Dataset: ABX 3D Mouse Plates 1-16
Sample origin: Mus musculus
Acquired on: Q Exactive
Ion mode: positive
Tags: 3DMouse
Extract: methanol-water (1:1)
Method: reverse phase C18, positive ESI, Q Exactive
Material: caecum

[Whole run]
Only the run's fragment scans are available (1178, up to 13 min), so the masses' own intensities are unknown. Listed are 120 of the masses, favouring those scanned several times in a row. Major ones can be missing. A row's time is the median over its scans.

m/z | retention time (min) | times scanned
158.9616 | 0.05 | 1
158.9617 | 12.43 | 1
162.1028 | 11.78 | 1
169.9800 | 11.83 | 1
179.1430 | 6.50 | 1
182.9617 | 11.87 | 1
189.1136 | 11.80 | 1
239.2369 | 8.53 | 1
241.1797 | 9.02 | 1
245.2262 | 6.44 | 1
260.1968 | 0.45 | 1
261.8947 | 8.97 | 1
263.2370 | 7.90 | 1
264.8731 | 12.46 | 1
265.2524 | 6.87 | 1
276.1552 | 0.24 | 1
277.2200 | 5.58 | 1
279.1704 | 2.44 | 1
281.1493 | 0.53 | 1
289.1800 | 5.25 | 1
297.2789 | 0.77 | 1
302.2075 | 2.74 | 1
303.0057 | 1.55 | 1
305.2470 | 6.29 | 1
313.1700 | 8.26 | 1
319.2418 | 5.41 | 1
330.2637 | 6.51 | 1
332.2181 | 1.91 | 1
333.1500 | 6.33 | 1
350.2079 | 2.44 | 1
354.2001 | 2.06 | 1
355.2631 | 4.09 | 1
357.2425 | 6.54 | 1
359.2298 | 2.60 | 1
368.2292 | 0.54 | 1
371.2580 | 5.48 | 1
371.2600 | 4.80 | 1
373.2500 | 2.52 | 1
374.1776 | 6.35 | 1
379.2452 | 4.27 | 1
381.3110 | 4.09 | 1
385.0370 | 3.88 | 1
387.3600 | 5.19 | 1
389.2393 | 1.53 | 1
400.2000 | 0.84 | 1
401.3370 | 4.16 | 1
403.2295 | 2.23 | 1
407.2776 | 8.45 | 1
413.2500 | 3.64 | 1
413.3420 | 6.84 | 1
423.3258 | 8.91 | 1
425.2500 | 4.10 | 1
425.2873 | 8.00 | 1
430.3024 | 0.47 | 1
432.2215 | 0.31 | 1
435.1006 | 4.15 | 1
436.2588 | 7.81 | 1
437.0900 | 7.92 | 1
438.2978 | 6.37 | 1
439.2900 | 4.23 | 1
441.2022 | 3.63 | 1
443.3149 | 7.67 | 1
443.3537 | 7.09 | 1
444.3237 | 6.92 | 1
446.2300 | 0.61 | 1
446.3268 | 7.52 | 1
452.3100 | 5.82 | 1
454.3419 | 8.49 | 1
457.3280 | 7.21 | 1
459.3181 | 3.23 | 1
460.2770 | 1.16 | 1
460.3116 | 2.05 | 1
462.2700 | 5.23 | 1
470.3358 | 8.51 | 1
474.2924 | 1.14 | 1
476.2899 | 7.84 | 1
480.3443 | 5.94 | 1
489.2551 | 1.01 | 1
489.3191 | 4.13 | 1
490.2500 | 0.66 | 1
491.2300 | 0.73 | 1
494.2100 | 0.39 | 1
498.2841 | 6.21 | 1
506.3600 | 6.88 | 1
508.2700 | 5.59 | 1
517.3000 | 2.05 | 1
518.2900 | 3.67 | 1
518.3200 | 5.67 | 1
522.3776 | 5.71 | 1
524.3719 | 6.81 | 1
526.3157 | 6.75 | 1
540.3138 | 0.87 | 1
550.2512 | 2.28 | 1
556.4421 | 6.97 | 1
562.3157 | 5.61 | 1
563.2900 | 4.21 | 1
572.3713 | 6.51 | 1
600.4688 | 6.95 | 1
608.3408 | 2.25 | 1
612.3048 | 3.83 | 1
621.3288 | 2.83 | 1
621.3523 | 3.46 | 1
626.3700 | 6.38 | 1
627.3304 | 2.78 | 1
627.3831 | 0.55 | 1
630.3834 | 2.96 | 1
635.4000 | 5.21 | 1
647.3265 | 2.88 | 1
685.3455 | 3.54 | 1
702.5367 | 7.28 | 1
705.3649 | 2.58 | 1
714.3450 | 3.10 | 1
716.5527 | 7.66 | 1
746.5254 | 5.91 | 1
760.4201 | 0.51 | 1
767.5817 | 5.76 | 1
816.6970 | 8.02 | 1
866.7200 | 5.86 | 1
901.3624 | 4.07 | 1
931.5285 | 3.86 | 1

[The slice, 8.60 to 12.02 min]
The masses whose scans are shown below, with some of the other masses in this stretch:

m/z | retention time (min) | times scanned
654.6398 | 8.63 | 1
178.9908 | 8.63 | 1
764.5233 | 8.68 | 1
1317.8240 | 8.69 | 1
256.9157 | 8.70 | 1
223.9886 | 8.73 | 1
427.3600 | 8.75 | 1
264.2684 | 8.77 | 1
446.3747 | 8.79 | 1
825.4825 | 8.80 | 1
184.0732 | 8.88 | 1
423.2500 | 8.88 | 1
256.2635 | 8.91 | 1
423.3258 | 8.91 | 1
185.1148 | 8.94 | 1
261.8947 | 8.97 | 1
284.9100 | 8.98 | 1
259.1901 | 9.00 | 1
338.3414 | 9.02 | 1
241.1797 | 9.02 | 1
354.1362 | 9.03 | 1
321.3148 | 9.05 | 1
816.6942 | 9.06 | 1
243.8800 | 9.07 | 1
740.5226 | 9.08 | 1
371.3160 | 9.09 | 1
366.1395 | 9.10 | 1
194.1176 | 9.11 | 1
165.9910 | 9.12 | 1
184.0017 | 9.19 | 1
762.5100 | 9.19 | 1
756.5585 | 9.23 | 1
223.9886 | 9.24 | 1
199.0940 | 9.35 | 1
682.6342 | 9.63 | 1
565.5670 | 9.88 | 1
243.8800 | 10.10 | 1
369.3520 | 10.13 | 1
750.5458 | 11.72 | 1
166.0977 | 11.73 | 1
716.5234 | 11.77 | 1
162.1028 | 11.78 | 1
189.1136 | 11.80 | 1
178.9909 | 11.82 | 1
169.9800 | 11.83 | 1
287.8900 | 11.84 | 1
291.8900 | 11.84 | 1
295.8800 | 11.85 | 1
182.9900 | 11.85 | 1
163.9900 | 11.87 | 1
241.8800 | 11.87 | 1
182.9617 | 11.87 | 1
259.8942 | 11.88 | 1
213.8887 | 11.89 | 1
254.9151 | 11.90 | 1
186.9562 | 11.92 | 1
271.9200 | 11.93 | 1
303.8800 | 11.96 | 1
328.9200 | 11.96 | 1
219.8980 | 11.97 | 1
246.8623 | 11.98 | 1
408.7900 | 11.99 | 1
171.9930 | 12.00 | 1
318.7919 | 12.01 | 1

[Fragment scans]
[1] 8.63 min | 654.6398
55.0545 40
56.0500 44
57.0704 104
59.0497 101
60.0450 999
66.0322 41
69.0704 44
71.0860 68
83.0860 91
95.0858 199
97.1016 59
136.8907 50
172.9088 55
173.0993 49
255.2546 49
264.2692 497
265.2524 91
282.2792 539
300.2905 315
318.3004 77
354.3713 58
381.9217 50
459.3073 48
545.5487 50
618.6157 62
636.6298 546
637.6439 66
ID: A weak lead: Cer 41:0;O3, C41H83NO4, [M+H]+. (p = 0.65).
Fragment ions: 55.0545: C4H7+ | 56.0500: C3H6N+ | 57.0704: C4H9+ | 59.0497: C3H7O+ | 60.0450: C2H6NO+ | 69.0704: C5H9+ | 71.0860: C5H11+ | 83.0860: C6H11+ | 95.0858: C7H11+ | 97.1016: C7H13+ | 264.2692: C18H34N+ | 265.2524: C18H33O+ | 282.2792: C18H36NO+ | 300.2905: C18H38NO2+ | 318.3004: C18H40NO3+ | 636.6298: C41H82NO3+

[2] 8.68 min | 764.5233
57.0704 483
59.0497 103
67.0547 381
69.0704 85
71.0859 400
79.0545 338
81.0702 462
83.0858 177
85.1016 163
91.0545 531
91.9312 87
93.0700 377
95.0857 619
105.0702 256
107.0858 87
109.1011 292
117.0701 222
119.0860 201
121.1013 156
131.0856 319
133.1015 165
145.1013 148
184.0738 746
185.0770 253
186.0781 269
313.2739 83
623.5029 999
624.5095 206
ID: Ion formula C43H75NO8P+; adduct and structure open. (p = 1.00). Class: Glycerophospholipids.
Fragment ions: 57.0704: C4H9+ | 59.0497: C3H7O+ | 67.0547: C5H7+ | 69.0704: C5H9+ | 71.0859: C5H11+ | 79.0545: C6H7+ | 81.0702: C6H9+ | 83.0858: C6H11+ | 85.1016: C6H13+ | 91.0545: C7H7+ | 93.0700: C7H9+ | 95.0857: C7H11+ | 105.0702: C8H9+ | 107.0858: C8H11+ | 109.1011: C8H13+ | 117.0701: C9H9+ | 119.0860: C9H11+ | 121.1013: C9H13+ | 131.0856: C10H11+ | 133.1015: C10H13+ | 145.1013: C11H13+ | 184.0738: C5H15NO4P+ | 313.2739: C19H37O3+

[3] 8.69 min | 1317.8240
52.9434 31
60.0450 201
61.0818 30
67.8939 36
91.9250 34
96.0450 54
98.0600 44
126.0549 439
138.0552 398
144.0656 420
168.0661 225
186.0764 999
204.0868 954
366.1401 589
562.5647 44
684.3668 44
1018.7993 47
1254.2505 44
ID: By mass alone: 168.0661 C8H10NO3+, 144.0656 C6H10NO3+, 138.0552 C7H8NO2+, 126.0549 C6H8NO2+, 96.0450 C5H6NO+, 60.0450 C2H6NO+.

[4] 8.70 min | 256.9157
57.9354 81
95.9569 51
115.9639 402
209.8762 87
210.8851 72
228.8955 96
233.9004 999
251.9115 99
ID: Likely inorganic or metal-containing ion. (p = 0.80)

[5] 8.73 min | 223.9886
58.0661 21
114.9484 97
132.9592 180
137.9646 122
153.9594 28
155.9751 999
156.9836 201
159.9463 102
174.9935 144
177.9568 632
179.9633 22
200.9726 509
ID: Likely inorganic or metal-containing ion. (p = 0.80)

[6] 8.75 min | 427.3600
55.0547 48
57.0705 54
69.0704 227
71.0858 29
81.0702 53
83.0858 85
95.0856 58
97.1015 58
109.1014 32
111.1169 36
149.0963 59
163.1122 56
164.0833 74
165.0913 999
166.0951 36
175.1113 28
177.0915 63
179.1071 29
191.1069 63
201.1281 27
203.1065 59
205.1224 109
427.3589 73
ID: Tentative formulas, best first: C26H51O2S+ 0.32. By mass alone: 163.1122 C11H15O+, 149.0963 C10H13O+, 97.1015 C7H13+, 95.0856 C7H11+, 83.0858 C6H11+, 81.0702 C6H9+, 69.0704 C5H9+, 57.0705 C4H9+.

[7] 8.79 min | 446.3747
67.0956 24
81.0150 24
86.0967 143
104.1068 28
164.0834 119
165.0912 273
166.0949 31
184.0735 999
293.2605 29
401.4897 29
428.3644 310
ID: Neutral losses: H2O to 428.3644. By mass alone: 86.0967 C5H12N+.

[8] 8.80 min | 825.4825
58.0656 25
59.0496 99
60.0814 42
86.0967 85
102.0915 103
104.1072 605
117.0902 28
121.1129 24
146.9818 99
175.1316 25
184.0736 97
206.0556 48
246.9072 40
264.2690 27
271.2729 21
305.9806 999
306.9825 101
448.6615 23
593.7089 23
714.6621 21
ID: Ion formula probably C44H76KNaO8P+. This ion alone may not settle the call. Some main peaks are unassigned, so the spectrum may be mixed.

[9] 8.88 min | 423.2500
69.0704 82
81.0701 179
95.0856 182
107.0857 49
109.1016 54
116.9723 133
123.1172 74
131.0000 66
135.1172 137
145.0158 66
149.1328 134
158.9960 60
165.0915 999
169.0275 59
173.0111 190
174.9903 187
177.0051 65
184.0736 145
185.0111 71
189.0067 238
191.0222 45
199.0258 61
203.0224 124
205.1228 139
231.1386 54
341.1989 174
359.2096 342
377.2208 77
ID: By mass alone: 149.1328 C11H17+, 135.1172 C10H15+, 123.1172 C9H15+, 109.1016 C8H13+, 95.0856 C7H11+, 81.0701 C6H9+, 69.0704 C5H9+.

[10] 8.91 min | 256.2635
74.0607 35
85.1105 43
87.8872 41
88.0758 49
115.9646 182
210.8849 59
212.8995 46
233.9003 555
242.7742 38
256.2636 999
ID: Ion formula probably C16H34NO+. A better scan would help confirm this.

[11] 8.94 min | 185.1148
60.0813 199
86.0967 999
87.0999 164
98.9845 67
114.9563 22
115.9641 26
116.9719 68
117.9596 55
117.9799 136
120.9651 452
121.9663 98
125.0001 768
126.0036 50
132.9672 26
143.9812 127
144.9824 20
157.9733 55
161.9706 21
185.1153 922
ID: Likely inorganic or metal-containing ion. A better scan would help confirm this. (p = 0.78)

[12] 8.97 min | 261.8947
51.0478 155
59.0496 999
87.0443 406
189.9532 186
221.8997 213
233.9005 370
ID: Neutral losses: CO to 233.9005. By mass alone: 59.0496 C3H7O+.

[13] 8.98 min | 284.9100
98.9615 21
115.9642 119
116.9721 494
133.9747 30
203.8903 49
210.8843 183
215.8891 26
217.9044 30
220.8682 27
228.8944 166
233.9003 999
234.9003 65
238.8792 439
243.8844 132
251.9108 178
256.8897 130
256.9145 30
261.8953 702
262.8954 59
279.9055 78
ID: Likely inorganic or metal-containing ion. (p = 0.80)

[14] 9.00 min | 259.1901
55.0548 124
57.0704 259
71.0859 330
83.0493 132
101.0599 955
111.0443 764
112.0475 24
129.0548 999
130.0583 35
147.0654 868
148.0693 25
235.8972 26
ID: Likely Mono(2-ethylhexyl) adipate, CCCCC(CC)COC(=O)CCCCC(=O)O or a close isomer (C14H26O4, [M+H]+). (p = 0.83).
Possible structures for C14H26O4 [M+H]+ (probability): Mono(2-ethylhexyl) adipate, CCCCC(CC)COC(=O)CCCCC(=O)O: 0.40 | Diisobutyl adipate, CC(C)COC(=O)CCCCC(=O)OCC(C)C: 0.04 | none of these: 0.56
Fragment ions: 55.0548: C4H7+ | 57.0704: C4H9+ | 71.0859: C5H11+ | 83.0493: C5H7O+ | 101.0599: C5H9O2+ | 111.0443: C6H7O2+ | 129.0548: C6H9O3+ | 147.0654: C6H11O4+

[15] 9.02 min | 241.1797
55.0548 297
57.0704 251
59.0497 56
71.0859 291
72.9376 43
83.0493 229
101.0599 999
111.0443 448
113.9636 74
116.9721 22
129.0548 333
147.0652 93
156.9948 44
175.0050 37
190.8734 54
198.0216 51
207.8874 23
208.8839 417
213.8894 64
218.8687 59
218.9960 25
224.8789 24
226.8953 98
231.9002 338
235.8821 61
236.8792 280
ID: Ion formula C14H25O3+; adduct and structure open. This ion alone may not settle the call. (p = 0.98).
Fragment ions: 55.0548: C4H7+ | 57.0704: C4H9+ | 59.0497: C3H7O+ | 71.0859: C5H11+ | 83.0493: C5H7O+ | 101.0599: C5H9O2+ | 111.0443: C6H7O2+ | 129.0548: C6H9O3+

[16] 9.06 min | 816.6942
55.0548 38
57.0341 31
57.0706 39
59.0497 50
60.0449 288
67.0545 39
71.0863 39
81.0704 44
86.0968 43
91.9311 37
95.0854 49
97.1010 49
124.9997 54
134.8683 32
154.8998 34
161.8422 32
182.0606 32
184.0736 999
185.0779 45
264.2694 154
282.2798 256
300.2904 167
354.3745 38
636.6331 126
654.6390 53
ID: Neutral losses: C6H12O6 to 636.6331. By mass alone: 60.0449 C2H6NO+, 59.0497 C3H7O+.

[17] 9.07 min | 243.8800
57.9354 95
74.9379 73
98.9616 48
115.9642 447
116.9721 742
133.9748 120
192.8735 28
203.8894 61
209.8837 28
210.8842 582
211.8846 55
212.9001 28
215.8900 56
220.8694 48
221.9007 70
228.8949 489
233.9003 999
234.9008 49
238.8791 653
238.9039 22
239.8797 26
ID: Likely inorganic or metal-containing ion. (p = 0.80)

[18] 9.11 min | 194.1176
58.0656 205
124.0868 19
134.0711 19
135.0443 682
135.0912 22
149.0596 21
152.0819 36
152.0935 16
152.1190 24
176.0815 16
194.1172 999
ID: Tentatively (4-carboxyphenyl)methyl-trimethylazanium, C[N+](C)(C)Cc1ccc(C(=O)O)cc1 (C11H16NO2, [M]+). (p = 0.56).
Possible structures for C11H16NO2 [M]+ (probability): (4-carboxyphenyl)methyl-trimethylazanium, C[N+](C)(C)Cc1ccc(C(=O)O)cc1: 0.56 | (3-carboxyphenyl)methyl-trimethylazanium, C[N+](C)(C)Cc1cccc(C(=O)O)c1: 0.06 | none of these: 0.38
Fragment ions: 58.0656: C3H8N+ | 135.0443: C8H7O2+ | 194.1172: C11H16NO2+ (precursor)

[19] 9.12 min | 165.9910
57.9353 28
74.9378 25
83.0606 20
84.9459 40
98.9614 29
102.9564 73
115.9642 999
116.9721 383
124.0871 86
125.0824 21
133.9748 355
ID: Likely inorganic or metal-containing ion. (p = 0.80)

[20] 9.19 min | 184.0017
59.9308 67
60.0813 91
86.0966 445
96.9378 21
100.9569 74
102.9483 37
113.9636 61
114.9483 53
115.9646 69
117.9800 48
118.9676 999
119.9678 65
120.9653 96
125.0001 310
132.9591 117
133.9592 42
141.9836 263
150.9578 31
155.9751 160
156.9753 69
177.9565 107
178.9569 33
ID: Likely inorganic or metal-containing ion. (p = 0.80)

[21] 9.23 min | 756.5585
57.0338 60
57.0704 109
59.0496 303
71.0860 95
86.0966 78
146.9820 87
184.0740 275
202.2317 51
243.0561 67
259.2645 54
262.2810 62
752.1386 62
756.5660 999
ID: By mass alone: 86.0966 C5H12N+, 71.0860 C5H11+, 59.0496 C3H7O+, 57.0704 C4H9+, 57.0338 C3H5O+.

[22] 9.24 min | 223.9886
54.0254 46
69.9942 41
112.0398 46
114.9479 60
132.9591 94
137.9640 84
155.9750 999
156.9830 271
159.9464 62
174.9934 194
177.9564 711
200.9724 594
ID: Likely inorganic or metal-containing ion. (p = 0.80)

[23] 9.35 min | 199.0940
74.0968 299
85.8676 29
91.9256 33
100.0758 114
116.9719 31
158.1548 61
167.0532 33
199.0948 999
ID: Not annotated.

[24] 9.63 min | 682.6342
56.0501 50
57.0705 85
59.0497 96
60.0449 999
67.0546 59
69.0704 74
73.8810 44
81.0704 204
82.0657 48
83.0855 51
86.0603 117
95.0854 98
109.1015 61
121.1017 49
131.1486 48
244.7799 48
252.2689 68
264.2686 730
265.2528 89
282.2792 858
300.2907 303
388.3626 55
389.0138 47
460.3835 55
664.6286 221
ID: Likely formula C42H83NO5 ([M+H]+, ion C42H84NO5+). (p = 0.95).
Fragment ions: 56.0501: C3H6N+ | 57.0705: C4H9+ | 59.0497: C3H7O+ | 60.0449: C2H6NO+ | 67.0546: C5H7+ | 69.0704: C5H9+ | 81.0704: C6H9+ | 82.0657: C5H8N+ | 83.0855: C6H11+ | 86.0603: C4H8NO+ | 95.0854: C7H11+ | 109.1015: C8H13+ | 121.1017: C9H13+ | 252.2689: C17H34N+ | 264.2686: C18H34N+ | 265.2528: C18H33O+ | 282.2792: C18H36NO+ | 300.2907: C18H38NO2+

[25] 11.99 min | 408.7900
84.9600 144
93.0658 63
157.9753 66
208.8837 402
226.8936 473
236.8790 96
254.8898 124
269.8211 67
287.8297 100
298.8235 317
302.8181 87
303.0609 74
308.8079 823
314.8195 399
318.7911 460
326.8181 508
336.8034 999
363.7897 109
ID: Likely inorganic or metal-containing ion. (p = 0.80)

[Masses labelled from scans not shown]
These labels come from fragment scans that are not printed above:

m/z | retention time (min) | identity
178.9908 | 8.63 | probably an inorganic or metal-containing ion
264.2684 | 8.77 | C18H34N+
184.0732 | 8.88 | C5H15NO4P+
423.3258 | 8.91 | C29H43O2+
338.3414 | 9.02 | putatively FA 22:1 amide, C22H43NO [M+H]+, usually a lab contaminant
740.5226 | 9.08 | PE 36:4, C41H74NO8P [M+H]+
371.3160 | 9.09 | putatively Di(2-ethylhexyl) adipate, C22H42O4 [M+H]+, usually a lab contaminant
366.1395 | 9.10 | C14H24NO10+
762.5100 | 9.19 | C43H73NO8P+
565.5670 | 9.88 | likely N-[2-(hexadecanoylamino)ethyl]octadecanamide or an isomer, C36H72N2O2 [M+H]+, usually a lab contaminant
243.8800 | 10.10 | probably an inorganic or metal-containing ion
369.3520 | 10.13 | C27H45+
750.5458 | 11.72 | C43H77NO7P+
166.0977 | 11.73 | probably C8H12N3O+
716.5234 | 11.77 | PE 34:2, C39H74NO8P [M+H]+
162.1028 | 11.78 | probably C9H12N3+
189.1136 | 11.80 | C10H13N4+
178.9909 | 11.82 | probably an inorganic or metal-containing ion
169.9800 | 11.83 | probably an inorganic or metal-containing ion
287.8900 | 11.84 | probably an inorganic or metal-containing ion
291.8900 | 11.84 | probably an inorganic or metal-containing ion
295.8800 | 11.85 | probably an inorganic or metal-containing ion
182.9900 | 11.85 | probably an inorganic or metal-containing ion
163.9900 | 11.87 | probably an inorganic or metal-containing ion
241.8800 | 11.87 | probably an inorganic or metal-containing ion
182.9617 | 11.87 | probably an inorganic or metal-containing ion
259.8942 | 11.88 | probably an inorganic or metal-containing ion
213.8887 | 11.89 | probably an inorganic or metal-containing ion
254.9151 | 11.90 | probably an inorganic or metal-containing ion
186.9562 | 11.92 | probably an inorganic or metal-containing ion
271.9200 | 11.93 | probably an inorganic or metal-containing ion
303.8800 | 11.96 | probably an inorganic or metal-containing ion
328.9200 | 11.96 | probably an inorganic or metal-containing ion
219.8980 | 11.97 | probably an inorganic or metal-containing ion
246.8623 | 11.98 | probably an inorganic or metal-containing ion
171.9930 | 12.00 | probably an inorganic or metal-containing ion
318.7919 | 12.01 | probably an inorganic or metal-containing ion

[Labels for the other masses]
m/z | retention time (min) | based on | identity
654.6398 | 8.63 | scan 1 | tentatively Cer 41:0;O3, C41H83NO4 [M+H]+
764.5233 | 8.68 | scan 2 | C43H75NO8P+
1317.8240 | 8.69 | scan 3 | unlabelled
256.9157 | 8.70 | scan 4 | probably an inorganic or metal-containing ion
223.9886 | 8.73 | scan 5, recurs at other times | probably an inorganic or metal-containing ion (perhaps background, or a peak's tail)
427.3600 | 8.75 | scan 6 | unlabelled
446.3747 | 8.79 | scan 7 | unlabelled
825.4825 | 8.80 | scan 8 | tentatively C44H76KNaO8P+ (the spectrum may be mixed)
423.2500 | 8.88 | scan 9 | unlabelled
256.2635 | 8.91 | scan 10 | tentatively C16H34NO+
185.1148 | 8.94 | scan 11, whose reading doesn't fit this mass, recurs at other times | unlabelled (perhaps background, or a peak's tail)
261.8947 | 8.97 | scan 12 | unlabelled
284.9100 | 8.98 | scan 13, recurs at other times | probably an inorganic or metal-containing ion (perhaps background, or a peak's tail)
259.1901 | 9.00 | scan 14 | likely Mono(2-ethylhexyl) adipate or an isomer, C14H26O4 [M+H]+, usually a lab contaminant
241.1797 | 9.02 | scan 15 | probably C14H25O3+
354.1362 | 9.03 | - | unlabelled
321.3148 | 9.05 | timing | probably [M+H-NH3]+ of the molecule that gives 338.3414 (putatively FA 22:1 amide), usually a lab contaminant
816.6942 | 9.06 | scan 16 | unlabelled
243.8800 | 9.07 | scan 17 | probably an inorganic or metal-containing ion
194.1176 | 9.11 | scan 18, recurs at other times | tentatively (4-carboxyphenyl)methyl-trimethylazanium, C11H16NO2 [M]+, usually a lab contaminant (perhaps background, or a peak's tail)
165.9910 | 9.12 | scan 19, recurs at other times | probably an inorganic or metal-containing ion (perhaps background, or a peak's tail)
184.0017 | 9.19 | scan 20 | probably an inorganic or metal-containing ion
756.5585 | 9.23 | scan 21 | unlabelled
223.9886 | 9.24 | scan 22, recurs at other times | probably an inorganic or metal-containing ion (perhaps background, or a peak's tail)
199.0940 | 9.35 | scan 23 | unlabelled
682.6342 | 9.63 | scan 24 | probably C42H83NO5 [M+H]+
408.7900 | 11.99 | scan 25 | probably an inorganic or metal-containing ion

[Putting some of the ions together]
- At 9.02 min, 2 masses probably come from one molecule, putatively FA 22:1 amide (C22H43NO), usually a lab contaminant: 338.3414 [M+H]+ and 321.3148 [M+H-NH3]+.